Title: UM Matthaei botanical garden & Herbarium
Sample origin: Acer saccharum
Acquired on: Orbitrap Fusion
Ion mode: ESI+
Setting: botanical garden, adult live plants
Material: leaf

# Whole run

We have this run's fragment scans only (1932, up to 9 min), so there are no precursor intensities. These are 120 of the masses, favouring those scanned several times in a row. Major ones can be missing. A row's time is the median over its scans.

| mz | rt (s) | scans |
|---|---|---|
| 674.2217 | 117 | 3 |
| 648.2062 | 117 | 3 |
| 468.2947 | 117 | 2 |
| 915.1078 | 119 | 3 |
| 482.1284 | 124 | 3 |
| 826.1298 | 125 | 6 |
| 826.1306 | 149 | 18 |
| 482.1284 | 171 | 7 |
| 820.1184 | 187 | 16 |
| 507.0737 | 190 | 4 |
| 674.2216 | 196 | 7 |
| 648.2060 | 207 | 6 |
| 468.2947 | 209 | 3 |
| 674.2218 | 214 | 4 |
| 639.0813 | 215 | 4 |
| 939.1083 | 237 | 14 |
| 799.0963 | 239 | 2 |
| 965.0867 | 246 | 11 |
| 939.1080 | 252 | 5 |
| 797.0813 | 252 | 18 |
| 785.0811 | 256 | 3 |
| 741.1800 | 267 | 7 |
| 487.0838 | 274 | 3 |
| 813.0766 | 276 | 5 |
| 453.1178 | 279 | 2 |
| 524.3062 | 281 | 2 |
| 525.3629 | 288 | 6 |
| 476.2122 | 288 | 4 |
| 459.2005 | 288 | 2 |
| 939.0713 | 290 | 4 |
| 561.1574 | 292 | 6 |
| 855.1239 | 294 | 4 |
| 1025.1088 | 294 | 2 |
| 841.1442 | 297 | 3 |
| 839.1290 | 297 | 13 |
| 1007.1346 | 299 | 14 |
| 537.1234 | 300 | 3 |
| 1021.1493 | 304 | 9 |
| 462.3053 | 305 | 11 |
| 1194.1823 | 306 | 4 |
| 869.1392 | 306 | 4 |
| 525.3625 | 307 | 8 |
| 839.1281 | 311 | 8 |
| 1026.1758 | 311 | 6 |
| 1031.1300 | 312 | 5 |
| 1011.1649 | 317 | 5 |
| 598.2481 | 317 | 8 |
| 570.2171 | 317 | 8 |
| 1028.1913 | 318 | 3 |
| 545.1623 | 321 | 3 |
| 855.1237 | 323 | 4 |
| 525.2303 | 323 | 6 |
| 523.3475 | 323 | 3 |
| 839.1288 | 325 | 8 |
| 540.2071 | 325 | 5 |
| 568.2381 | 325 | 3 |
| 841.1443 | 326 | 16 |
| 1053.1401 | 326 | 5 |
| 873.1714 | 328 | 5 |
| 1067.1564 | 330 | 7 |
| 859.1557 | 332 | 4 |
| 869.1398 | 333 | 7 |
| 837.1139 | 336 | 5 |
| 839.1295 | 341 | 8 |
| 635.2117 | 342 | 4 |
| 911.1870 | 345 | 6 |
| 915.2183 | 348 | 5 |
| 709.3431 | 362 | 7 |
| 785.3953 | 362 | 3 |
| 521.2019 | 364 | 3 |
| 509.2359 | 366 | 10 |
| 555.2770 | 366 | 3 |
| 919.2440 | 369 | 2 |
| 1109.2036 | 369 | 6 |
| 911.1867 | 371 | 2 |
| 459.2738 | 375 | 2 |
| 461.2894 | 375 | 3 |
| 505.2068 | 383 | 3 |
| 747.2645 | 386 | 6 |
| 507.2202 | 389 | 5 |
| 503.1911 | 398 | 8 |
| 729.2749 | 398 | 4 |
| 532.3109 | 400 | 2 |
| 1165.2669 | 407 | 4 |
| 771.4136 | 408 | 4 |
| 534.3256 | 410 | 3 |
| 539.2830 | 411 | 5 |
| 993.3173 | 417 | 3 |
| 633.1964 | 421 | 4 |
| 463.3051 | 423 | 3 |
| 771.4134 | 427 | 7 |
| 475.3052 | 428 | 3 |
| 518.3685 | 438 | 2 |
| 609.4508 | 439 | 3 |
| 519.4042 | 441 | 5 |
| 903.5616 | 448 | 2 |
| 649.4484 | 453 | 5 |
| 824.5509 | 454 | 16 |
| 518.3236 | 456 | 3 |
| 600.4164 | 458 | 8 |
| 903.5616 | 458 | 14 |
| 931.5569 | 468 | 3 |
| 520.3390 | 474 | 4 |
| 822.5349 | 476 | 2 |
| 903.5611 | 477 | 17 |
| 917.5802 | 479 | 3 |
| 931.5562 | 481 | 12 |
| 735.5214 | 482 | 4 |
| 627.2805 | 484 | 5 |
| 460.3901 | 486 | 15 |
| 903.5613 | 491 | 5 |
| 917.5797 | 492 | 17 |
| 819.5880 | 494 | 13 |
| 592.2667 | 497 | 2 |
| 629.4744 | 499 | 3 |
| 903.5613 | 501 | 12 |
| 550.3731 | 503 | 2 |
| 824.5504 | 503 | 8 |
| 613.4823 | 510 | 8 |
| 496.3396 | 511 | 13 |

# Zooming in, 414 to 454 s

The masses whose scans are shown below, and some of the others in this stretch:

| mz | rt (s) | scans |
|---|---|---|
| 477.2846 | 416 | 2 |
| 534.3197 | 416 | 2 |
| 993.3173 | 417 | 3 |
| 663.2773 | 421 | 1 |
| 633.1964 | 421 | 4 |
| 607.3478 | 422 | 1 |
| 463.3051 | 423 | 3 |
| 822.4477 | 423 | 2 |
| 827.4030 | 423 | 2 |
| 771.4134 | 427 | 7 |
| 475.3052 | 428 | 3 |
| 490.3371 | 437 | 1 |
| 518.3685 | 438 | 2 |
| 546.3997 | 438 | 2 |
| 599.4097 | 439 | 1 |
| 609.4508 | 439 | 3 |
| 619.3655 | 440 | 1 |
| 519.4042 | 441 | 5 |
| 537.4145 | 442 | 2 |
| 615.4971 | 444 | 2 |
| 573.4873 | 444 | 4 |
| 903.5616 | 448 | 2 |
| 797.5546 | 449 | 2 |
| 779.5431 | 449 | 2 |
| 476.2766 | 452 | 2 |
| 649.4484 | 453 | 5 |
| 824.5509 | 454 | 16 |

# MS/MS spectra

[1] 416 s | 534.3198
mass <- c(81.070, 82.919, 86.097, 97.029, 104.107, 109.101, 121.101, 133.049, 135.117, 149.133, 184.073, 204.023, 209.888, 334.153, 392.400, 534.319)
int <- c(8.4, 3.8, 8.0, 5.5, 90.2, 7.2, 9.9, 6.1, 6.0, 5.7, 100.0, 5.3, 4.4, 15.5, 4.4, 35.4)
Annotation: Likely the lipid PC 18:2 (C26H48NO8P, [M+H]+). Confidence 0.85.

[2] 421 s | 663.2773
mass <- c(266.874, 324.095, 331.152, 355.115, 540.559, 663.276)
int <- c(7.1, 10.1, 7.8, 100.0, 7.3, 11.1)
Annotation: Best ion formula, uncertain: C28H49NaO14P+. Another ion of the same compound would help confirm this. Confidence 0.52.

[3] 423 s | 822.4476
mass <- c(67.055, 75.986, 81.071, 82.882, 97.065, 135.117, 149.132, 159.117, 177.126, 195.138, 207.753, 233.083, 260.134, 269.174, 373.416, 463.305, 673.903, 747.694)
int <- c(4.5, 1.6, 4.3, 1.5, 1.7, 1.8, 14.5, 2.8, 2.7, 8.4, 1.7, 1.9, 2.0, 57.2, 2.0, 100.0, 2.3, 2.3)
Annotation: C39H68NO17+; most likely C39H64O17 as [M+NH4]+. No structure assigned. Confidence 0.72.

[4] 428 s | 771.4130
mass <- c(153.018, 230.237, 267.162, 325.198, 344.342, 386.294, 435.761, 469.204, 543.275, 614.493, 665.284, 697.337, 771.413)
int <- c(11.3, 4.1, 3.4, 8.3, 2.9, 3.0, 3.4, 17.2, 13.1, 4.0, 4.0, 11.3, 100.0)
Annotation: C37H64NaO15+; most likely C37H64O15 as [M+Na]+. No structure assigned. Confidence 0.71.

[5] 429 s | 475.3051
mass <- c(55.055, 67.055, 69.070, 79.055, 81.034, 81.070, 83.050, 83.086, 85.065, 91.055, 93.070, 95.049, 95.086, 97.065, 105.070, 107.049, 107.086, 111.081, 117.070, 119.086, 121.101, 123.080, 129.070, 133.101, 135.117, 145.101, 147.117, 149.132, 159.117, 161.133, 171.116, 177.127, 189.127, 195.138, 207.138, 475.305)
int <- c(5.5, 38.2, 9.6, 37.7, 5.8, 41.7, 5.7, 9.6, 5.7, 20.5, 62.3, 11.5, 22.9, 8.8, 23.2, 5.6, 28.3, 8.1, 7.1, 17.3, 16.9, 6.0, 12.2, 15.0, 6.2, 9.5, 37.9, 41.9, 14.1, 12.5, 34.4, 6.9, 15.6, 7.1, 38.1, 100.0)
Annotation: Best ion formula, uncertain: C28H43O6+. Confidence 0.59.

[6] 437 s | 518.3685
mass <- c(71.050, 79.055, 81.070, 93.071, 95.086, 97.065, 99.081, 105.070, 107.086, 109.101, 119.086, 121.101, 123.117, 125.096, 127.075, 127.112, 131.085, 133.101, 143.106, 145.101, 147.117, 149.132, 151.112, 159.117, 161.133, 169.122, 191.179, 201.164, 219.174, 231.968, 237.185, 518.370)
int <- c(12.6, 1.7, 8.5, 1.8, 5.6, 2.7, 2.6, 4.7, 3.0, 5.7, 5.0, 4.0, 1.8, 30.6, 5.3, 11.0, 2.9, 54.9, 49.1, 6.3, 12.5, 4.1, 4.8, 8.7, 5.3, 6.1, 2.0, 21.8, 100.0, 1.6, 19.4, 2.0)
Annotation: Low-mass fragments fit 159.117 C12H15+, 147.117 C11H15+, 133.101 C10H13+, 125.096 C8H13O+, 71.050 C4H7O+. Candidate ion formulas, none certain: C27H52NO8+ 0.78. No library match.

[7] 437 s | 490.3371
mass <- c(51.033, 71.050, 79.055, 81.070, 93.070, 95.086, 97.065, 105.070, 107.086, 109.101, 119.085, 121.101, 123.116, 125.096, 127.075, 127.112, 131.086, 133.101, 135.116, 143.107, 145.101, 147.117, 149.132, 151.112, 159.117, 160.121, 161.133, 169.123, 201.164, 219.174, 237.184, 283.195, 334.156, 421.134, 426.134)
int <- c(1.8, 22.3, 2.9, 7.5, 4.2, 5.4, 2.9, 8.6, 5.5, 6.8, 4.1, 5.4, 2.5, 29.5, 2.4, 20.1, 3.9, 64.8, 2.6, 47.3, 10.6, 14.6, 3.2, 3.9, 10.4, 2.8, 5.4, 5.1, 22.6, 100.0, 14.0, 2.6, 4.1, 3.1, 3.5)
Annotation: Best ion formula, uncertain: C25H48NO8+. Confidence 0.57.

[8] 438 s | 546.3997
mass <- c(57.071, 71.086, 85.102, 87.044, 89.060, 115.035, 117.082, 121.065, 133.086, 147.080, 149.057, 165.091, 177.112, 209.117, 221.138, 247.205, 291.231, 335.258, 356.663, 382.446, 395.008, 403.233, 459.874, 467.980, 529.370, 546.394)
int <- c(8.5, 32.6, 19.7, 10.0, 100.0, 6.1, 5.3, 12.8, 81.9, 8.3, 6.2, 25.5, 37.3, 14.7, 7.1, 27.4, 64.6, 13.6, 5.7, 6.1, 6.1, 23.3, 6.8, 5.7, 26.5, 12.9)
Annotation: Tentatively CCCCCCCCCc1ccc(OCCOCCOCCOCCOCCOCCOCCO)cc1 or a related isomer (C29H52O8, [M+NH4]+). Confidence 0.52. Class: Benzene and substituted derivatives.
Chance of each structure for C29H52O8 [M+NH4]+: CCCCCCCCCc1ccc(OCCOCCOCCOCCOCCOCCOCCO)cc1 0.22; CCCCCCC(C)(C)c1ccc(OCCOCCOCCOCCOCCOCCOCCO)cc1 0.18; not listed 0.60

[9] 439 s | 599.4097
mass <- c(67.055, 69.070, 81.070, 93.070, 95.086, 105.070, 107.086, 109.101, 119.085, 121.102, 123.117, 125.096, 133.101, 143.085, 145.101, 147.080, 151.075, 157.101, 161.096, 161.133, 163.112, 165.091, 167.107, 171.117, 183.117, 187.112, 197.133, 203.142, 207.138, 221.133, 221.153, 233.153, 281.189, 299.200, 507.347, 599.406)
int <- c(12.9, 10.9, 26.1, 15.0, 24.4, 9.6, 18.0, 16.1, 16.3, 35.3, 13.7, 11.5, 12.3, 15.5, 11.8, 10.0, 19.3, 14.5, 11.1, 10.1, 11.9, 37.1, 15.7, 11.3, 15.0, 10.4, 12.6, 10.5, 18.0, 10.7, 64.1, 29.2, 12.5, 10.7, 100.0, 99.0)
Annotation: Low-mass fragments fit 121.102 C9H13+, 119.085 C9H11+, 107.086 C8H11+, 95.086 C7H11+, 81.070 C6H9+. Candidate ion formulas, none certain: C40H55O4+ 0.77; C33H60O7P+ 0.09. The first would be C40H54O4 as [M+H]+. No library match.

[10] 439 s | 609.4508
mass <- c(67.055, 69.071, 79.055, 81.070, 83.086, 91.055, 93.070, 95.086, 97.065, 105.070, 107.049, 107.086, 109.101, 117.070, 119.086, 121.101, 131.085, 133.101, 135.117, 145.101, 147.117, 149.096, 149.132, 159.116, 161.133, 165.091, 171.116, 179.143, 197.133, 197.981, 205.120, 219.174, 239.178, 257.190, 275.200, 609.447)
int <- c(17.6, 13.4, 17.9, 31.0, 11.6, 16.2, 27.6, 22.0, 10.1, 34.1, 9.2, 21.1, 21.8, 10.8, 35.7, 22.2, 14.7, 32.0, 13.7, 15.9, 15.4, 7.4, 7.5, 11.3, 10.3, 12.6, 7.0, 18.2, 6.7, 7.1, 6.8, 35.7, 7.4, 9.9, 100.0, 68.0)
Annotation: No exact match. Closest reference: DG 36:6 ([M+H-H2O]+ 595.4721), shifted by +13.9793 (+O -H2). Ion formula C39H61O5+. The formula is firmer than the structure.

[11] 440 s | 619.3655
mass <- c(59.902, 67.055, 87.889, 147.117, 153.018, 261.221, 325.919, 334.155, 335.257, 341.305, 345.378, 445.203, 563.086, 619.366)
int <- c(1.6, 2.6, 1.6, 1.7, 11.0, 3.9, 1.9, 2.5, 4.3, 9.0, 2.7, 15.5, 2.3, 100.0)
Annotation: Low-mass fragments fit 147.117 C11H15+, 67.055 C5H7+. Candidate ion formulas, none certain: C38H51O7+ 0.10. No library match.

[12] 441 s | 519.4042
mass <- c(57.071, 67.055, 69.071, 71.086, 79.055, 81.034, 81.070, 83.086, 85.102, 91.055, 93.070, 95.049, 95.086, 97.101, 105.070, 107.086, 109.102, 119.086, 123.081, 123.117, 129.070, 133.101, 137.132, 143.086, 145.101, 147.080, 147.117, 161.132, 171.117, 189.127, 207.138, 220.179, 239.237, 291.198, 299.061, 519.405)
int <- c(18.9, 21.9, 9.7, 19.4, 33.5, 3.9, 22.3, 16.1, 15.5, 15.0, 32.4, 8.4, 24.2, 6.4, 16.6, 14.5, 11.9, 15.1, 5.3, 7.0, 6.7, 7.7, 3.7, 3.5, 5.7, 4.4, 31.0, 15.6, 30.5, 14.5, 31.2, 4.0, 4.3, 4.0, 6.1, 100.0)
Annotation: Best ion formula, uncertain: C32H55O5+. Confidence 0.85.

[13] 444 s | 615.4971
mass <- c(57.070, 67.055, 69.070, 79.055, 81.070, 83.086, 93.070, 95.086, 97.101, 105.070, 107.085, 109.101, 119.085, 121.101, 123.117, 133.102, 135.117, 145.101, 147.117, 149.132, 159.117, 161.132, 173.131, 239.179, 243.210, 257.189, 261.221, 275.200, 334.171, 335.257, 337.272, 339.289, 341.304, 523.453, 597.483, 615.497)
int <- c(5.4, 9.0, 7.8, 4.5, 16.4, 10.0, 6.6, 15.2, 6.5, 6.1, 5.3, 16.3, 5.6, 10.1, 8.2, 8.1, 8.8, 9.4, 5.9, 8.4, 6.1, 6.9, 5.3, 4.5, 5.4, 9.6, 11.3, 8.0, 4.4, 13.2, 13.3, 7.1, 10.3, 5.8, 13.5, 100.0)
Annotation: Best ion formula, uncertain: C39H67O5+.

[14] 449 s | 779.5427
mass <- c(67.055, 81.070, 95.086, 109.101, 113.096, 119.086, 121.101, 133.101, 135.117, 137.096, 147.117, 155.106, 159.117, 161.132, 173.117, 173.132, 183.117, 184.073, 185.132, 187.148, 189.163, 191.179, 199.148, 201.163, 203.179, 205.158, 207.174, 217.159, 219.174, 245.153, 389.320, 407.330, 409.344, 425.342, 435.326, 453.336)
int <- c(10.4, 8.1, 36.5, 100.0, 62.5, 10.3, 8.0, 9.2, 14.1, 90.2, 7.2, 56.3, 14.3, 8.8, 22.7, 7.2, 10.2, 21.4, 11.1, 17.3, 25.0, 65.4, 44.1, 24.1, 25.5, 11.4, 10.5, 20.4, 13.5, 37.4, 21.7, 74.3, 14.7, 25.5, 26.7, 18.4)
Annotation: Low-mass fragments fit 159.117 C12H15+, 135.117 C10H15+, 113.096 C7H13O+, 109.101 C8H13+, 95.086 C7H11+. No confident formula. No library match.

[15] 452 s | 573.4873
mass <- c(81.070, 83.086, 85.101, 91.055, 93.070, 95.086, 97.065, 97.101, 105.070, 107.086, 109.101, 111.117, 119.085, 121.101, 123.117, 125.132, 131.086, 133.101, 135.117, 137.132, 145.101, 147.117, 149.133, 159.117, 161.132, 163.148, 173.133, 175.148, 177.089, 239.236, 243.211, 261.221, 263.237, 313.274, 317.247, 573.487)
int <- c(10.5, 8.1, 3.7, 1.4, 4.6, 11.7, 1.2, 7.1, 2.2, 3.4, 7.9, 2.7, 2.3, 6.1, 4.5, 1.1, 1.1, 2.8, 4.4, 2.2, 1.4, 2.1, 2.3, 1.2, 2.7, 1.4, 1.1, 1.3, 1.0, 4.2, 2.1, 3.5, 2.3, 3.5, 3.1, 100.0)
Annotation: Ion formula C37H65O4+; adduct and structure open. Confidence 0.96. Class: Glycerolipids. This scan alone may not settle the call.

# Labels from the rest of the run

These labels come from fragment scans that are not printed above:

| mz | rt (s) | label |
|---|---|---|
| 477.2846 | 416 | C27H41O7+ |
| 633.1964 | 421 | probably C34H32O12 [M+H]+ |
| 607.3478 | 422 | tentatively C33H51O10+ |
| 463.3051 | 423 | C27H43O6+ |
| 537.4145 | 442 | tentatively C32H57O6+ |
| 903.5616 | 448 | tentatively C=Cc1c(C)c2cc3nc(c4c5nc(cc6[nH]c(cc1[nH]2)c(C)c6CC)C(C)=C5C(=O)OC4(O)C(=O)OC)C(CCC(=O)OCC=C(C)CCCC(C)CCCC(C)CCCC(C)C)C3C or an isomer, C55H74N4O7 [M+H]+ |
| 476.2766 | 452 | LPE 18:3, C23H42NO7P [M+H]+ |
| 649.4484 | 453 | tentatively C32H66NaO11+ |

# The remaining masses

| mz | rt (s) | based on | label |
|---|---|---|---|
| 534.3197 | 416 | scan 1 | likely PC 18:2, C26H48NO8P [M+H]+ |
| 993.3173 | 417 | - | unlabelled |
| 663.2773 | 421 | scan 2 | tentatively C28H49NaO14P+ |
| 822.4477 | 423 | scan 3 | probably C39H64O17 [M+NH4]+ |
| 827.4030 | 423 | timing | probably [M+Na]+ of the molecule that gives 822.4477 (C39H64O17) |
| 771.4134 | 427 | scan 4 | probably C37H64O15 [M+Na]+ |
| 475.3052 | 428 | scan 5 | tentatively C28H43O6+ |
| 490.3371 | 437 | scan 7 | tentatively C25H48NO8+ |
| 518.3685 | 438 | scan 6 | unlabelled |
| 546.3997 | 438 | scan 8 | tentatively CCCCCCCCCc1ccc(OCCOCCOCCOCCOCCOCCOCCO)cc1 or an isomer, C29H52O8 [M+NH4]+, usually a lab contaminant |
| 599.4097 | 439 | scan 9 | unlabelled |
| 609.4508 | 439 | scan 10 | C39H61O5+ |
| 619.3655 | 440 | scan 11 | unlabelled |
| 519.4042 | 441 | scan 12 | tentatively C32H55O5+ |
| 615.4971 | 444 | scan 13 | tentatively C39H67O5+ |
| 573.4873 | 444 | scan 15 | probably C37H65O4+ |
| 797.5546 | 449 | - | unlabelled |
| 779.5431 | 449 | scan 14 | unlabelled |
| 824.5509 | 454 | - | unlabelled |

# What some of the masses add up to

- At 423 s, 2 masses probably come from one molecule, C39H64O17: 822.4477 [M+NH4]+ and 827.4030 [M+Na]+.